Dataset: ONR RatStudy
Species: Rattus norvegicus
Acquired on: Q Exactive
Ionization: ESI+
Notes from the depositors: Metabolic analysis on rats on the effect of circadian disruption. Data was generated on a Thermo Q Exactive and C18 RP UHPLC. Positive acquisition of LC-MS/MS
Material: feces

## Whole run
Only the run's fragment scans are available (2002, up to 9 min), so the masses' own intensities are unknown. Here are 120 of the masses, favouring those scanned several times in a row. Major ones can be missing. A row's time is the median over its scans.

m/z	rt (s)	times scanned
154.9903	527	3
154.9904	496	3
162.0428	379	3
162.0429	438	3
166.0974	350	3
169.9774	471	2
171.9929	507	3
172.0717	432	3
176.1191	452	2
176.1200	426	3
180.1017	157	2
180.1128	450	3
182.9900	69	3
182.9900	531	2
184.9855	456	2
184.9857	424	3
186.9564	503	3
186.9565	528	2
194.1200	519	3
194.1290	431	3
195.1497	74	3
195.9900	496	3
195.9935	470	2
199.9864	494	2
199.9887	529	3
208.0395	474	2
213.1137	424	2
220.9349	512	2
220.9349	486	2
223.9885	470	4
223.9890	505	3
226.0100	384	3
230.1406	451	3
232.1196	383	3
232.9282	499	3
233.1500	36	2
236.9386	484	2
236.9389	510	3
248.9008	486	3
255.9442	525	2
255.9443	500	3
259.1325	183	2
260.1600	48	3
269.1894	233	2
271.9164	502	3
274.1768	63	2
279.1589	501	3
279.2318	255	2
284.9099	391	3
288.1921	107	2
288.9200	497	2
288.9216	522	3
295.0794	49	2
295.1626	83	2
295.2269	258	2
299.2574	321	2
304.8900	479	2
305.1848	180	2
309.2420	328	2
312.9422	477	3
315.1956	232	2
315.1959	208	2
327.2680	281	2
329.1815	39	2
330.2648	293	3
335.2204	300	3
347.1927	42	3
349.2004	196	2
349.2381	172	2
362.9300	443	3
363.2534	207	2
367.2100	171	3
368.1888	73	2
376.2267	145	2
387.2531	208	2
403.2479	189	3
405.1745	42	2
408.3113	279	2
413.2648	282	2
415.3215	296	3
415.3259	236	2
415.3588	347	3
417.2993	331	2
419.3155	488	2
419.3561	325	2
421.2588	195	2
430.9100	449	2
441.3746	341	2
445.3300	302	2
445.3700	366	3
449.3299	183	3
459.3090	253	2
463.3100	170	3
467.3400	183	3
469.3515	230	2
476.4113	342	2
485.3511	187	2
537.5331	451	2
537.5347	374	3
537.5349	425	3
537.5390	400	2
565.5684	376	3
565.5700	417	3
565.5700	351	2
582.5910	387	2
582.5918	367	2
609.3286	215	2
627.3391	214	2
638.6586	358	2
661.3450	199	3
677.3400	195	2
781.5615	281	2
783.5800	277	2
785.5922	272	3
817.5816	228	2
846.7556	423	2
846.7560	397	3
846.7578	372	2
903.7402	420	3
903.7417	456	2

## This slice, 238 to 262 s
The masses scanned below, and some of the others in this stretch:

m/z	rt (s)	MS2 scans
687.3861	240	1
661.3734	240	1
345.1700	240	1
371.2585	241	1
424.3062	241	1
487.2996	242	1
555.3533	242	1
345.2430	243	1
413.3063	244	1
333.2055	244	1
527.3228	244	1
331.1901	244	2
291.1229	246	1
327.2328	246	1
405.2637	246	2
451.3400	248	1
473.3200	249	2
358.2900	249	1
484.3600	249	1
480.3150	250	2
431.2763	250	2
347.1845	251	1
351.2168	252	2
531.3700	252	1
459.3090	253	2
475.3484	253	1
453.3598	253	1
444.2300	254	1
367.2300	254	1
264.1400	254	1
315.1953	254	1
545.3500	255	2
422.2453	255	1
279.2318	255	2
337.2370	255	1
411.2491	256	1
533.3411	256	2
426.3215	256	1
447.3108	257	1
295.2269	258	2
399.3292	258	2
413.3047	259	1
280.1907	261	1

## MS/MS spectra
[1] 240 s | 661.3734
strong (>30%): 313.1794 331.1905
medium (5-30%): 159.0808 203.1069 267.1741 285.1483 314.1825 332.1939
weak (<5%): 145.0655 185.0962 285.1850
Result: The ion is C40H53O8+. Estimated probability 0.97.
Peak formulas, by exact mass: 159.0808 C11H11O+; 203.1069 C13H15O2+; 267.1741 C19H23O+; 285.1483 C18H21O3+; 313.1794 C20H25O3+; 331.1905 C20H27O4+

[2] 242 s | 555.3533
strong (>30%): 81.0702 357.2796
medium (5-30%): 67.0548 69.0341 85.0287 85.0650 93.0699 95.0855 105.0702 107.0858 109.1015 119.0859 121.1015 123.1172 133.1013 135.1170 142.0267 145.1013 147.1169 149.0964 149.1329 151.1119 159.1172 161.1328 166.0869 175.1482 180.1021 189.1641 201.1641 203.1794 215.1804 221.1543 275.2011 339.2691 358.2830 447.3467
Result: C30H51O9+; most likely C30H50O9 as [M+H]+. No structure assigned. Estimated probability 0.95.
Candidates for C30H50O9 [M+H]+, with the chance of each: 0.10 CC(CCC(=O)O)C1CCC2C3CC(OC4OC(CO)C(O)C(O)C4O)C4CC(O)CCC4(C)C3CCC12C; 0.05 CC(CCC(=O)O)C1CCC2C3CCC4CC(OC5OC(CO)C(O)C(O)C5O)CCC4(C)C3CC(O)C12C; 0.85 something else
Peak formulas, by exact mass: 67.0548 C5H7+; 69.0341 C4H5O+; 81.0702 C6H9+; 85.0287 C4H5O2+; 85.0650 C5H9O+; 93.0699 C7H9+; 95.0855 C7H11+; 105.0702 C8H9+; 107.0858 C8H11+; 109.1015 C8H13+; 119.0859 C9H11+; 123.1172 C9H15+; 135.1170 C10H15+; 145.1013 C11H13+; 147.1169 C11H15+; 149.0964 C10H13O+; 149.1329 C11H17+; 151.1119 C10H15O+; 159.1172 C12H15+; 161.1328 C12H17+; 175.1482 C13H19+; 189.1641 C14H21+; 201.1641 C15H21+; 203.1794 C15H23+; 215.1804 C16H23+; 221.1543 C14H21O2+; 275.2011 C18H27O2+; 357.2796 C24H37O2+ loss of C6H14O7; 447.3467 C28H47O4+ loss of C2H4O5

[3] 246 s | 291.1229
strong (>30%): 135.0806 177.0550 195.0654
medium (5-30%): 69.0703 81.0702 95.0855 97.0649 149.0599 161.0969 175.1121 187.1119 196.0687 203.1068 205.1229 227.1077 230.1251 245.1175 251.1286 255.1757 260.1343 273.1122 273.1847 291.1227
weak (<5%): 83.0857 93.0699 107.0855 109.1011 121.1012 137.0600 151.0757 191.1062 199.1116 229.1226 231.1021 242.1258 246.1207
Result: C16H19O5+; most likely C16H18O5 as [M+H]+. No structure assigned. Estimated probability 0.78.
Peak formulas, by exact mass: 69.0703 C5H9+; 81.0702 C6H9+; 83.0857 C6H11+; 93.0699 C7H9+ loss of C9H10O5; 95.0855 C7H11+ loss of C9H8O5; 97.0649 C6H9O+ loss of C10H10O4; 107.0855 C8H11+ loss of C8H8O5; 135.0806 C9H11O+ loss of C7H8O4; 137.0600 C8H9O2+ loss of C8H10O3; 149.0599 C9H9O2+ loss of C7H10O3; 161.0969 C11H13O+ loss of C5H6O4; 175.1121 C12H15O+ loss of C4H4O4; 177.0550 C10H9O3+ loss of C6H10O2; 187.1119 C13H15O+ loss of C3H4O4; 195.0654 C10H11O4+ loss of C6H8O; 203.1068 C13H15O2+ loss of C3H4O3; 205.1229 C13H17O2+ loss of C3H2O3; 227.1077 C15H15O2+ loss of CH2O2 + H2O; 229.1226 C15H17O2+ loss of CH2O3; 245.1175 C15H17O3+ loss of CH2O2; 273.1122 C16H17O4+ loss of H2O; 291.1227 C16H19O5+ precursor

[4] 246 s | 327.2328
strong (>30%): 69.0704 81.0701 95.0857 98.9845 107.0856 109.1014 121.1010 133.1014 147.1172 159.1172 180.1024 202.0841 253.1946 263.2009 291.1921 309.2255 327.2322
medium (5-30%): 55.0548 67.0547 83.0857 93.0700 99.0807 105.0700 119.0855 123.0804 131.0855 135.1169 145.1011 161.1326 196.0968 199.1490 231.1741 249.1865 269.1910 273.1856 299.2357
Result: Ion formula probably C22H31O2+. Estimated probability 0.89.
Peak formulas, by exact mass: 55.0548 C4H7+; 67.0547 C5H7+; 69.0704 C5H9+; 81.0701 C6H9+; 83.0857 C6H11+; 93.0700 C7H9+; 95.0857 C7H11+; 99.0807 C6H11O+; 105.0700 C8H9+; 107.0856 C8H11+; 109.1014 C8H13+; 119.0855 C9H11+; 123.0804 C8H11O+; 131.0855 C10H11+ loss of C12H20O2; 135.1169 C10H15+ loss of C12H16O2; 145.1011 C11H13+ loss of C11H18O2; 147.1172 C11H15+ loss of C11H16O2; 159.1172 C12H15+ loss of C10H16O2; 161.1326 C12H17+ loss of C10H14O2; 199.1490 C15H19+ loss of C7H12O2; 231.1741 C16H23O+ loss of C6H8O; 249.1865 C16H25O2+ loss of C6H6; 253.1946 C19H25+ loss of C3H6O2; 263.2009 C17H27O2+ loss of C5H4; 269.1910 C19H25O+ loss of C3H6O; 273.1856 C18H25O2+ loss of C4H6; 299.2357 C21H31O+ loss of CO; 327.2322 C22H31O2+ precursor

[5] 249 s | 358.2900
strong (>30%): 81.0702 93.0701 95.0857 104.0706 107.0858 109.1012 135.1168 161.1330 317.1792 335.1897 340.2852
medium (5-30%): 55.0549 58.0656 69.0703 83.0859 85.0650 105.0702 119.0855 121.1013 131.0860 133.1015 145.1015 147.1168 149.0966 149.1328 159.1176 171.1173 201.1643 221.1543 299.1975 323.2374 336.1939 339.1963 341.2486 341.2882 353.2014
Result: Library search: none. No formula scored well. Low-mass fragments fit 149.1328 C11H17+, 149.0966 C10H13O+, 147.1168 C11H15+, 145.1015 C11H13+, 135.1168 C10H15+, 131.0860 C10H11+, 119.0855 C9H11+, 109.1012 C8H13+, 107.0858 C8H11+, 105.0702 C8H9+, 104.0706 C4H10NO2+, 95.0857 C7H11+, 93.0701 C7H9+, 83.0859 C6H11+, 81.0702 C6H9+, 69.0703 C5H9+, 58.0656 C3H8N+, 55.0549 C4H7+.

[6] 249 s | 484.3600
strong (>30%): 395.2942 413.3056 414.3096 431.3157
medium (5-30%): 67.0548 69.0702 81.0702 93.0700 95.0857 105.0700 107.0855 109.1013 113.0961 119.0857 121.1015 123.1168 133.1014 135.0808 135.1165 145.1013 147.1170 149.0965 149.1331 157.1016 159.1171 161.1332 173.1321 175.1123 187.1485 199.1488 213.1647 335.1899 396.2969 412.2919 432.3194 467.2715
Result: C27H50NO6+; most likely C27H46O6 as [M+NH4]+. No structure assigned. Estimated probability 0.93.
Candidates for C27H46O6 [M+NH4]+, with the chance of each: 0.09 CC(CCC(O)C(C)C(=O)O)C1CCC2C3C(O)CC4CC(O)CCC4(C)C3CC(O)C12C; 0.08 CC(CCCC(CO)C(=O)O)C1CCC2C3C(O)CC4CC(O)CCC4(C)C3CC(O)C12C; 0.03 CC(CCCC(C)C1CCC2C3C(O)CC4CC(O)CC(O)C4(C)C3CC(O)C12C)C(=O)O; 0.80 something else
Peak formulas, by exact mass: 67.0548 C5H7+; 69.0702 C5H9+; 81.0702 C6H9+; 93.0700 C7H9+; 95.0857 C7H11+; 105.0700 C8H9+; 107.0855 C8H11+; 109.1013 C8H13+; 113.0961 C7H13O+; 119.0857 C9H11+; 123.1168 C9H15+; 135.0808 C9H11O+; 135.1165 C10H15+; 145.1013 C11H13+; 147.1170 C11H15+; 149.0965 C10H13O+; 149.1331 C11H17+; 157.1016 C12H13+; 159.1171 C12H15+; 161.1332 C12H17+; 173.1321 C13H17+; 175.1123 C12H15O+; 187.1485 C14H19+; 199.1488 C15H19+; 213.1647 C16H21+; 395.2942 C27H39O2+; 413.3056 C27H41O3+; 431.3157 C27H43O4+ loss of 2 H2O + NH3

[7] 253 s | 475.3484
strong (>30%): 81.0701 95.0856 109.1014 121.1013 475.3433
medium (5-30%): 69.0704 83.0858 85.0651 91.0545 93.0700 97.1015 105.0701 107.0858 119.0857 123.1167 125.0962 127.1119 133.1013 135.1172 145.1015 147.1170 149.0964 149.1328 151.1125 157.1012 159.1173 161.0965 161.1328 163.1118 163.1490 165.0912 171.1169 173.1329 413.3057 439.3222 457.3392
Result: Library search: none. Formula candidates: C23H47N4O6+ 0.50. Neutral losses: H2O to 457.3392. Low-mass fragments fit 173.1329 C13H17+, 171.1169 C13H15+, 163.1490 C12H19+, 161.1328 C12H17+, 159.1173 C12H15+, 157.1012 C12H13+, 151.1125 C10H15O+, 149.1328 C11H17+, 147.1170 C11H15+, 145.1015 C11H13+, 135.1172 C10H15+, 123.1167 C9H15+, 119.0857 C9H11+, 109.1014 C8H13+, 107.0858 C8H11+, 105.0701 C8H9+, 97.1015 C7H13+, 95.0856 C7H11+, 93.0700 C7H9+, 91.0545 C7H7+, 85.0651 C5H9O+, 83.0858 C6H11+, 81.0701 C6H9+, 69.0704 C5H9+. Commonly read as 91.0545 (benzyl or tropylium), though other structures fit.

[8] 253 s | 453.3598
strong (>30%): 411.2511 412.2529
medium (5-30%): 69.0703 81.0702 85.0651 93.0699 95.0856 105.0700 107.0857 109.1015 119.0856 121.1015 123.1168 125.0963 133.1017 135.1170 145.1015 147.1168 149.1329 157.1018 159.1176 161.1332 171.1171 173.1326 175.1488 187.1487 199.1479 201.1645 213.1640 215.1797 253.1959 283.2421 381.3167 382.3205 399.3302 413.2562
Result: The ion is C27H49O5+.

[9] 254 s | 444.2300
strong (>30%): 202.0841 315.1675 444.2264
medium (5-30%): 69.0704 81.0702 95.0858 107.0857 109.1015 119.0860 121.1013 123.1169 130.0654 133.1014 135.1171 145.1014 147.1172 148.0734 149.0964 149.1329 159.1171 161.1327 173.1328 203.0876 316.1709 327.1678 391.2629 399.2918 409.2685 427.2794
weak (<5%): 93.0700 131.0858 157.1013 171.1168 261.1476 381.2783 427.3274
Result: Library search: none. No formula scored well. Low-mass fragments fit 173.1328 C13H17+, 171.1168 C13H15+, 161.1327 C12H17+, 159.1171 C12H15+, 157.1013 C12H13+, 149.1329 C11H17+, 147.1172 C11H15+, 145.1014 C11H13+, 135.1171 C10H15+, 130.0654 C9H8N+, 123.1169 C9H15+, 119.0860 C9H11+, 109.1015 C8H13+, 107.0857 C8H11+, 95.0858 C7H11+, 93.0700 C7H9+, 81.0702 C6H9+, 69.0704 C5H9+. Commonly read as 130.0654 (indole methylene), though other structures fit.

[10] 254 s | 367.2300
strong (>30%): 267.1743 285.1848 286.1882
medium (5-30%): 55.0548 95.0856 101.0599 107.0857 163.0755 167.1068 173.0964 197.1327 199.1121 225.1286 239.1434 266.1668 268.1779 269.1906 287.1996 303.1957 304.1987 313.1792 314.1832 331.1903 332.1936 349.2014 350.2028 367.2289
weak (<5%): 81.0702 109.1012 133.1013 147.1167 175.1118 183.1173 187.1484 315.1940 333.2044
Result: C20H32NO5+; most likely C20H28O5 as [M+NH4]+. No structure assigned. The selected precursor is its M+1 isotope peak. Estimated probability 0.80.

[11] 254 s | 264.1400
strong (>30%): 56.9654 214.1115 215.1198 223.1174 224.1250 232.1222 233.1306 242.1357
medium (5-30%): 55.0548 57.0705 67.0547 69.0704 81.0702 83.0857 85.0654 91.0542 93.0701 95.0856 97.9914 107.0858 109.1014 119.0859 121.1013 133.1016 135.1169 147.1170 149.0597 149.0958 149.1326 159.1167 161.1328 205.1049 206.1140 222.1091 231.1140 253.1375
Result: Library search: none. No formula scored well. Low-mass fragments fit 161.1328 C12H17+, 159.1167 C12H15+, 149.1326 C11H17+, 147.1170 C11H15+, 135.1169 C10H15+, 119.0859 C9H11+, 109.1014 C8H13+, 107.0858 C8H11+, 95.0856 C7H11+, 93.0701 C7H9+, 91.0542 C7H7+, 85.0654 C5H9O+, 83.0857 C6H11+, 81.0702 C6H9+, 69.0704 C5H9+, 67.0547 C5H7+, 57.0705 C4H9+, 55.0548 C4H7+.

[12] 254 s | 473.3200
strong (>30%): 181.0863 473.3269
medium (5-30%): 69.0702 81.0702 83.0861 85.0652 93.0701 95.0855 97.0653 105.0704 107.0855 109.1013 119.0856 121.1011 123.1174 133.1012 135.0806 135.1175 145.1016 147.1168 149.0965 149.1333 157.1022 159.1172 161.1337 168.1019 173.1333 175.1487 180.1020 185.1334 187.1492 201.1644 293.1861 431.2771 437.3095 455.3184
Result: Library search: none. No formula scored well. Low-mass fragments fit 173.1333 C13H17+, 159.1172 C12H15+, 157.1022 C12H13+, 149.1333 C11H17+, 149.0965 C10H13O+, 147.1168 C11H15+, 145.1016 C11H13+, 135.1175 C10H15+, 123.1174 C9H15+, 119.0856 C9H11+, 109.1013 C8H13+, 107.0855 C8H11+, 105.0704 C8H9+, 97.0653 C6H9O+, 95.0855 C7H11+, 93.0701 C7H9+, 85.0652 C5H9O+, 83.0861 C6H11+, 81.0702 C6H9+, 69.0702 C5H9+.

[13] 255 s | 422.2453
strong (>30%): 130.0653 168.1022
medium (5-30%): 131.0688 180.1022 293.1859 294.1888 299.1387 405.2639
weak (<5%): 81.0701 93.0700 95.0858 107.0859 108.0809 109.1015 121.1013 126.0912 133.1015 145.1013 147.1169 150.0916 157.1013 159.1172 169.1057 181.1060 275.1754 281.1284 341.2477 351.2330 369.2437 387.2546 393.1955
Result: C25H32N3O3+; most likely C25H31N3O3 as [M+H]+. No structure assigned. Estimated probability 0.88.
Peak formulas, by exact mass: 108.0809 C7H10N+; 130.0653 C9H8N+; 168.1022 C9H14NO2+; 180.1022 C10H14NO2+; 293.1859 C16H25N2O3+ loss of C9H7N; 299.1387 C17H19N2O3+ loss of C8H13N; 351.2330 C24H31O2+ loss of CHN3O

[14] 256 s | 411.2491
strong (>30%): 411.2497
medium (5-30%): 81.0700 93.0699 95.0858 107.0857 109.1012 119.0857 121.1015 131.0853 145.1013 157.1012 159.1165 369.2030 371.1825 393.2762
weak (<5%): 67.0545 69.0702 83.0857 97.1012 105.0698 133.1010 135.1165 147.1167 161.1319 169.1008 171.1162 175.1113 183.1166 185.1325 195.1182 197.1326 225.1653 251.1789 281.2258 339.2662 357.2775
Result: Ion formula probably C24H36NaO4+. Another ion of the same compound would help confirm this. Estimated probability 0.81.
Peak formulas, by exact mass: 67.0545 C5H7+; 69.0702 C5H9+; 81.0700 C6H9+; 83.0857 C6H11+; 93.0699 C7H9+; 95.0858 C7H11+; 97.1012 C7H13+; 105.0698 C8H9+; 107.0857 C8H11+; 109.1012 C8H13+; 119.0857 C9H11+; 131.0853 C10H11+; 135.1165 C10H15+; 145.1013 C11H13+; 147.1167 C11H15+; 157.1012 C12H13+; 159.1165 C12H15+; 161.1319 C12H17+; 169.1008 C13H13+; 171.1162 C13H15+; 175.1113 C12H15O+; 183.1166 C14H15+; 185.1325 C14H17+; 195.1182 C15H15+; 197.1326 C15H17+; 225.1653 C17H21+ loss of C7H15NaO4; 251.1789 C19H23+; 339.2662 C22H36NaO+ loss of C2O3; 369.2030 C21H30NaO4+ loss of C3H6; 411.2497 C24H36NaO4+ precursor

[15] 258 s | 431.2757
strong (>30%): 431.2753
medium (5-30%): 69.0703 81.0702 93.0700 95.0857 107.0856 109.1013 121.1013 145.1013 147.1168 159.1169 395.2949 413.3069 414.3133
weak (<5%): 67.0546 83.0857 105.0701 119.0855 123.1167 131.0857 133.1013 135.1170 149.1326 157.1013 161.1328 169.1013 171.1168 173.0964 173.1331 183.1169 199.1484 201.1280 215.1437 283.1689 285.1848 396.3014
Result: C24H40NaO5+; most likely C24H40O5 as [M+Na]+. No structure assigned. Estimated probability 0.81.
Candidates for C24H40O5 [M+Na]+, with the chance of each: 0.21 cholic acid, CC(CCC(=O)O)C1CCC2C3C(O)CC4CC(O)CCC4(C)C3CC(O)C12C; 0.05 CC(C(=O)OCCO)C1CCC2C3C(O)CC4CC(O)CCC4(C)C3CCC12C; 0.04 3alpha,11beta,12beta-Trihydroxy-5beta-cholan-24-oic Acid, CC(CCC(=O)O)C1CCC2C3CCC4CC(O)CCC4(C)C3C(O)C(O)C12C; 0.04 6a,12a-Dihydroxylithocholic acid, CC(CCC(=O)O)C1CCC2C3CC(O)C4CC(O)CCC4(C)C3CC(O)C12C; 0.03 1,3,12-Trihydroxycholan-24-oic acid, CC(CCC(=O)O)C1CCC2C3CCC4CC(O)CC(O)C4(C)C3CC(O)C12C; 0.63 something else
Peak formulas, by exact mass: 67.0546 C5H7+; 69.0703 C5H9+; 81.0702 C6H9+; 83.0857 C6H11+; 93.0700 C7H9+; 95.0857 C7H11+; 105.0701 C8H9+; 107.0856 C8H11+; 109.1013 C8H13+; 119.0855 C9H11+; 123.1167 C9H15+; 131.0857 C10H11+; 135.1170 C10H15+; 145.1013 C11H13+; 147.1168 C11H15+; 149.1326 C11H17+; 157.1013 C12H13+; 159.1169 C12H15+; 161.1328 C12H17+; 169.1013 C13H13+; 171.1168 C13H15+; 173.0964 C12H13O+; 173.1331 C13H17+; 183.1169 C14H15+; 199.1484 C15H19+; 201.1280 C14H17O+; 215.1437 C15H19O+; 431.2753 C24H40NaO5+ precursor

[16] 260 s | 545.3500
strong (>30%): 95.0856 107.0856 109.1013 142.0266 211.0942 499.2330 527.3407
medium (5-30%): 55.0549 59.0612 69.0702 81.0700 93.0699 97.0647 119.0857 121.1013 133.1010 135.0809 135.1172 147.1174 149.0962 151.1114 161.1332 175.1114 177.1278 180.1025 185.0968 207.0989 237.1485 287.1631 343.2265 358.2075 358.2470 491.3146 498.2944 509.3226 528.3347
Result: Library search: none. Formula candidates: C33H45N4O3+ 0.10. Neutral losses: H2O to 527.3407. Low-mass fragments fit 161.1332 C12H17+, 147.1174 C11H15+, 135.1172 C10H15+, 135.0809 C9H11O+, 119.0857 C9H11+, 109.1013 C8H13+, 107.0856 C8H11+, 95.0856 C7H11+, 93.0699 C7H9+, 81.0700 C6H9+, 69.0702 C5H9+, 59.0612 C2H7N2+, 55.0549 C4H7+.

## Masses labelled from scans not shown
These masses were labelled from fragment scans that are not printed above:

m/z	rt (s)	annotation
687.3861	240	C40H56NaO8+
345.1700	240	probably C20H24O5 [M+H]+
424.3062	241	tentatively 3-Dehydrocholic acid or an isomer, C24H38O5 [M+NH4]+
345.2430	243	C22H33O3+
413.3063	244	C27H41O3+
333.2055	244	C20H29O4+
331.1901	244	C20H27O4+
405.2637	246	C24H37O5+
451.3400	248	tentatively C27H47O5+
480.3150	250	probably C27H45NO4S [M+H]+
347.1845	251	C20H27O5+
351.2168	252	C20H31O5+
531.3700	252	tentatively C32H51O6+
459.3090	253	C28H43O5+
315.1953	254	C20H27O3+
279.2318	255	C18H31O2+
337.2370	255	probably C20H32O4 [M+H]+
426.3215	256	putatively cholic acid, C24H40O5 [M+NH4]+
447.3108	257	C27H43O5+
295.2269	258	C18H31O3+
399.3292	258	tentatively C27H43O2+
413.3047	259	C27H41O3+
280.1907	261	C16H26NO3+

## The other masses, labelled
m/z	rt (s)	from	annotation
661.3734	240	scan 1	C40H53O8+
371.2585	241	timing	probably [M+H-2H2O]+ of the molecule that gives 424.3062 (tentatively 3-Dehydrocholic acid or an isomer)
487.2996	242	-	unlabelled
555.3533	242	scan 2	probably C30H50O9 [M+H]+
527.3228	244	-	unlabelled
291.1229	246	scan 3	probably C16H18O5 [M+H]+
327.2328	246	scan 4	tentatively C22H31O2+
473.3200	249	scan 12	unlabelled
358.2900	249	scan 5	unlabelled
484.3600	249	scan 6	probably C27H46O6 [M+NH4]+
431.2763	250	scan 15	probably C24H40O5 [M+Na]+
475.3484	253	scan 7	unlabelled
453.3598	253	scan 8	probably C27H49O5+
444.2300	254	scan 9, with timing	probably [M+Na]+ of the molecule that gives 422.2453 (C25H31N3O3)
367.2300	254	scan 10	perhaps an isotope peak of C20H32NO5+
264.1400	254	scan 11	unlabelled
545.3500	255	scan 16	unlabelled
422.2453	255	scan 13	probably C25H31N3O3 [M+H]+
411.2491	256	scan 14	tentatively C24H36NaO4+
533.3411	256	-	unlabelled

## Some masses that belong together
- At 241 s, 2 masses probably come from one molecule, tentatively 3-Dehydrocholic acid or an isomer (C24H38O5): 424.3062 [M+NH4]+ and 371.2585 [M+H-2H2O]+.
- At 255 s, 2 masses probably come from one molecule, C25H31N3O3: 422.2453 [M+H]+ and 444.2300 [M+Na]+.